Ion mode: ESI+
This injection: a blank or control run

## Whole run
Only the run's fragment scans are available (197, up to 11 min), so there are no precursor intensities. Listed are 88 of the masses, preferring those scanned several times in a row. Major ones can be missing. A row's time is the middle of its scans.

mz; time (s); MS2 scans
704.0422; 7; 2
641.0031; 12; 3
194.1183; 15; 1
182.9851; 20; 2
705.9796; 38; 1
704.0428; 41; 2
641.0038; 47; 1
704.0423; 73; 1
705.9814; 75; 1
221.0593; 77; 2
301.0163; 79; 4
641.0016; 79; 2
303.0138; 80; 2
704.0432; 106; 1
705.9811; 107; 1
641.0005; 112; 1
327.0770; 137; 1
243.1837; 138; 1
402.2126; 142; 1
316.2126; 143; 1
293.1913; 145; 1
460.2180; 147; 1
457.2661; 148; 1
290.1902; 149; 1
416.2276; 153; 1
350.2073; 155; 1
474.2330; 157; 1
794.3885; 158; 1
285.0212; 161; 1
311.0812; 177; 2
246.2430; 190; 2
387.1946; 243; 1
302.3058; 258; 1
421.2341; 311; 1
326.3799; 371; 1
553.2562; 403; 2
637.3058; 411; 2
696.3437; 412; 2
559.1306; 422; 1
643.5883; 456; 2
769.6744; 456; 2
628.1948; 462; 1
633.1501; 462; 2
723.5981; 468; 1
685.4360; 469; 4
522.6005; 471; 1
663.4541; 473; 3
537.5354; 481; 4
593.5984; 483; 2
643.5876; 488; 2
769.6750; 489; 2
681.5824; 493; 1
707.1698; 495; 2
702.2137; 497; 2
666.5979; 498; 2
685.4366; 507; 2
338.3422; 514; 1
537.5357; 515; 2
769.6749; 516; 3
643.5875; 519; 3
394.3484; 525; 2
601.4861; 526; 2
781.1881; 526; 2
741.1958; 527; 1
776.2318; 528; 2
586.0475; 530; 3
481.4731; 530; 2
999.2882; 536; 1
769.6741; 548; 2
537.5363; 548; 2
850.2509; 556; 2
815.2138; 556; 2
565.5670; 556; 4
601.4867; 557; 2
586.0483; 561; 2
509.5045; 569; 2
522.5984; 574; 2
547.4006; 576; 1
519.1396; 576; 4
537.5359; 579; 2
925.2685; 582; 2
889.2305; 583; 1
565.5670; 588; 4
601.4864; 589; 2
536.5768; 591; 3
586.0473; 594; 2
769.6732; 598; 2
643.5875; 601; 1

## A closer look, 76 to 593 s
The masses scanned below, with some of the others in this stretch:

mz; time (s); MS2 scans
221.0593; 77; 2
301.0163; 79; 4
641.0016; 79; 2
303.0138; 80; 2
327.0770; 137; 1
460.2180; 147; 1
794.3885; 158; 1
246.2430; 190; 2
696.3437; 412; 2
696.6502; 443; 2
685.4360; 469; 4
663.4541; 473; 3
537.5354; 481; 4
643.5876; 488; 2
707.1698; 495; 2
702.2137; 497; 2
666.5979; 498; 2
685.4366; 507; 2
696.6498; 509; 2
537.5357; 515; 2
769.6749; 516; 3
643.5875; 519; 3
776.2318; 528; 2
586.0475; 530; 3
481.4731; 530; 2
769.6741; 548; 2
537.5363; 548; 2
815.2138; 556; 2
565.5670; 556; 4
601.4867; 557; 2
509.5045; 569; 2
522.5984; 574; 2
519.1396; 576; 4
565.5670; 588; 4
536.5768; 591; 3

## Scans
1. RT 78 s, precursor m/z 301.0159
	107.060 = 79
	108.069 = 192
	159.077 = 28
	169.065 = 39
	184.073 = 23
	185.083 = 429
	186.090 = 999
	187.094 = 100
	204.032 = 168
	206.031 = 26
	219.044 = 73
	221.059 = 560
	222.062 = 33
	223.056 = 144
Ranked ion formulas (unconfirmed): C10H10ClN4O3S+ 0.31. Precursor loses SO3 to 221.059.

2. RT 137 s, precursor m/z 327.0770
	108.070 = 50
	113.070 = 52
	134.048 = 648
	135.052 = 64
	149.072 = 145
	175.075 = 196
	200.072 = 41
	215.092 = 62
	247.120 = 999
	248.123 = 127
Precursor loses SO3 to 247.120. Low-mass fragments fit 113.070 C5H9N2O+.

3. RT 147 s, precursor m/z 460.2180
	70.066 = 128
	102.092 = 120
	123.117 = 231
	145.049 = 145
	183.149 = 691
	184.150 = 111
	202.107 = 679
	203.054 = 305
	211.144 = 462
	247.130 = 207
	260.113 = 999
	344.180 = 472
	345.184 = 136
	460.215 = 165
Low-mass fragments fit 123.117 C9H15+, 102.092 C5H12NO+.

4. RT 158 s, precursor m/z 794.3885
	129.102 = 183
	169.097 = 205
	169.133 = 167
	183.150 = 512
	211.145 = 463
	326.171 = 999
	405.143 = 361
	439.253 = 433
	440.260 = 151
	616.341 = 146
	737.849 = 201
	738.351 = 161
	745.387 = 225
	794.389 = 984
Low-mass fragments fit 129.102 C6H13N2O+.

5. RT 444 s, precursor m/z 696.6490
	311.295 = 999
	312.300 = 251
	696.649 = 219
Best ion formula, uncertain: C43H86NO5+. Confidence 0.61.
Peak formulas, by exact mass: m/z 696.649 C43H86NO5+ (precursor) | m/z 311.295 C20H39O2+
Chance of each structure for C43H86NO5 [M]+: 2-hydroxyethyl-methyl-bis(2-octadecanoyloxyethyl)azanium, CCCCCCCCCCCCCCCCCC(=O)OCC[N+](C)(CCO)CCOC(=O)CCCCCCCCCCCCCCCCC: 48% | none of these: 52%

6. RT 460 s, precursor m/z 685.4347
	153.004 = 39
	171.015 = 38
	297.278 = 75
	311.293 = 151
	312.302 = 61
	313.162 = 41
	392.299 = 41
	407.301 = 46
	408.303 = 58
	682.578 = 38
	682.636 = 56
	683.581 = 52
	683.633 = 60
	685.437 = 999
The ion is C42H63NaO4P+. Another ion of the same compound would help confirm this.

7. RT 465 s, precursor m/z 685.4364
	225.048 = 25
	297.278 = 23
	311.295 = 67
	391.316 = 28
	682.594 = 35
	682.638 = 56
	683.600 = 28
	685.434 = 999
The ion is C42H63NaO4P+. Another ion of the same compound would help confirm this.

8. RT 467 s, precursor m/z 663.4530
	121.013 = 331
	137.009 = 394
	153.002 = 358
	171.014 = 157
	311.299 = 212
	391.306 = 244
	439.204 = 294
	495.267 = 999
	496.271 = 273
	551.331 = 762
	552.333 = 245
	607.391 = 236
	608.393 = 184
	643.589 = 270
[M+H]+ of C42H63O4P; probably Tris(2,4-di-tert-butylphenyl)phosphate, CC(C)(C)c1ccc(OP(=O)(Oc2ccc(C(C)(C)C)cc2C(C)(C)C)Oc2ccc(C(C)(C)C)cc2C(C)(C)C)c(C(C)(C)C)c1 or a near isomer.

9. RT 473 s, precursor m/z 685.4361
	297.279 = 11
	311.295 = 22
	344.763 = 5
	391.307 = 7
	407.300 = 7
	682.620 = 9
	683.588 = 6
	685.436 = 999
Elutes with scan 8, and together they fit one molecule, C42H63O4P, as [M+H]+ there and [M+Na]+ here. So this ion is probably C42H63NaO4P+.

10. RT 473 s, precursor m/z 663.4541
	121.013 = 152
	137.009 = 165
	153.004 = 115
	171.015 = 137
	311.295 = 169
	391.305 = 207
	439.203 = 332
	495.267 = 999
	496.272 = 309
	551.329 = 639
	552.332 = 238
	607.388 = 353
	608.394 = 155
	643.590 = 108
Likely Tris(2,4-di-tert-butylphenyl)phosphate, CC(C)(C)c1ccc(OP(=O)(Oc2ccc(C(C)(C)C)cc2C(C)(C)C)Oc2ccc(C(C)(C)C)cc2C(C)(C)C)c(C(C)(C)C)c1 (C42H63O4P, [M+H]+).

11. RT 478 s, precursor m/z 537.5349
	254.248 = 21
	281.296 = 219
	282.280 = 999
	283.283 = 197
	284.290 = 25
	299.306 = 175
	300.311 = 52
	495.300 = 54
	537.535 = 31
Tentatively N-[2-(hexadecanoylamino)ethyl]hexadecanamide, CCCCCCCCCCCCCCCC(=O)NCCNC(=O)CCCCCCCCCCCCCCC or a related isomer (C34H68N2O2, [M+H]+). Confidence 0.68. Likely class: Fatty Acyls.
Peak formulas, by exact mass: m/z 537.535 C34H69N2O2+ (precursor) | m/z 299.306 C18H39N2O+ | m/z 282.280 C18H36NO+ | m/z 281.296 C18H37N2+

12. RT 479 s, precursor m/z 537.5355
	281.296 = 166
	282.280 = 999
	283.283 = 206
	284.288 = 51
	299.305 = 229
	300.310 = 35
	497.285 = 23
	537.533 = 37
Tentatively N-[2-(hexadecanoylamino)ethyl]hexadecanamide, CCCCCCCCCCCCCCCC(=O)NCCNC(=O)CCCCCCCCCCCCCCC or a related isomer (C34H68N2O2, [M+H]+). Confidence 0.68. Likely class: Fatty Acyls.
Peak formulas, by exact mass: m/z 537.533 C34H69N2O2+ (precursor) | m/z 299.305 C18H39N2O+ | m/z 282.280 C18H36NO+ | m/z 281.296 C18H37N2+

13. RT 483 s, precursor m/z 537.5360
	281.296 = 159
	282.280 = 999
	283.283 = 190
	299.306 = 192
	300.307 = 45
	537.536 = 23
Tentatively N-[2-(hexadecanoylamino)ethyl]hexadecanamide, CCCCCCCCCCCCCCCC(=O)NCCNC(=O)CCCCCCCCCCCCCCC or a related isomer (C34H68N2O2, [M+H]+). Confidence 0.68. Likely class: Fatty Acyls.
Peak formulas, by exact mass: m/z 537.536 C34H69N2O2+ (precursor) | m/z 299.306 C18H39N2O+ | m/z 282.280 C18H36NO+ | m/z 281.296 C18H37N2+

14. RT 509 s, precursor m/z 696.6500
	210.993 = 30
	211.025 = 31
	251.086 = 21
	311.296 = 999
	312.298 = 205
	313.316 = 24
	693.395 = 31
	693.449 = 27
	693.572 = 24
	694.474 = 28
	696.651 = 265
Best ion formula, uncertain: C43H86NO5+. This scan alone may not settle the call. Confidence 0.77.
Peak formulas, by exact mass: m/z 696.651 C43H86NO5+ (precursor) | m/z 311.296 C20H39O2+
Chance of each structure for C43H86NO5 [M]+: 2-hydroxyethyl-methyl-bis(2-octadecanoyloxyethyl)azanium, CCCCCCCCCCCCCCCCCC(=O)OCC[N+](C)(CCO)CCOC(=O)CCCCCCCCCCCCCCCCC: 25% | none of these: 75%

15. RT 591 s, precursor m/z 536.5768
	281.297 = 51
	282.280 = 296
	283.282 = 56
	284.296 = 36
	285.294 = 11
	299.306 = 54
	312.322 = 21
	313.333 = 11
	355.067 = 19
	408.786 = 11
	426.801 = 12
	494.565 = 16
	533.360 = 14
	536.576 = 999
Ranked ion formulas (unconfirmed): C36H74NO+ 0.22.

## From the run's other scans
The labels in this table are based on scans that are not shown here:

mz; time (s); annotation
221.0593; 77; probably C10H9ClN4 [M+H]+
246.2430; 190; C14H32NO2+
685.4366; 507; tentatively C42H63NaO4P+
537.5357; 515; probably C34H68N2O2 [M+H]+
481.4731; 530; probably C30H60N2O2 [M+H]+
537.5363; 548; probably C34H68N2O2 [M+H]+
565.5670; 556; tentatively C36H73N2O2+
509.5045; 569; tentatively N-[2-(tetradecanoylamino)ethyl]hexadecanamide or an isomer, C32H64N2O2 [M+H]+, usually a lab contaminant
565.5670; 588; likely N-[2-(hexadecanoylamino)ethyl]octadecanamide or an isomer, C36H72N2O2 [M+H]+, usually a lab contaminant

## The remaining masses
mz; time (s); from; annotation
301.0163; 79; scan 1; not assigned
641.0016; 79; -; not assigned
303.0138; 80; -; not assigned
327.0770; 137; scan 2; not assigned
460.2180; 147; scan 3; not assigned
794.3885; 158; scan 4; not assigned
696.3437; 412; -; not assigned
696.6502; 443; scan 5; tentatively C43H86NO5+
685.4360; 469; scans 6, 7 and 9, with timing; probably [M+Na]+ of the molecule that gives 663.4541 (likely Tris(2,4-di-tert-butylphenyl)phosphate or an isomer), usually a lab contaminant
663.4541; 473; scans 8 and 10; likely Tris(2,4-di-tert-butylphenyl)phosphate or an isomer, C42H63O4P [M+H]+, usually a lab contaminant
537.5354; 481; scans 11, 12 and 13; tentatively N-[2-(hexadecanoylamino)ethyl]hexadecanamide or an isomer, C34H68N2O2 [M+H]+, usually a lab contaminant
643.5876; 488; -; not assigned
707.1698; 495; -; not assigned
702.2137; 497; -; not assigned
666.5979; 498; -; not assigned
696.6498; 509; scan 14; tentatively C43H86NO5+
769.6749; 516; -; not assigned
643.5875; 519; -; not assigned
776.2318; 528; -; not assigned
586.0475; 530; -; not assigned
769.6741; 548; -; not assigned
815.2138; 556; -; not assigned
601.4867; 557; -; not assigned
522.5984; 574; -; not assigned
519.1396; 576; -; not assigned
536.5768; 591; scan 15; not assigned

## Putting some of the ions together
- At 473 s, 2 masses probably come from one molecule, likely Tris(2,4-di-tert-butylphenyl)phosphate or an isomer (C42H63O4P), usually a lab contaminant: 663.4541 [M+H]+ and 685.4360 [M+Na]+.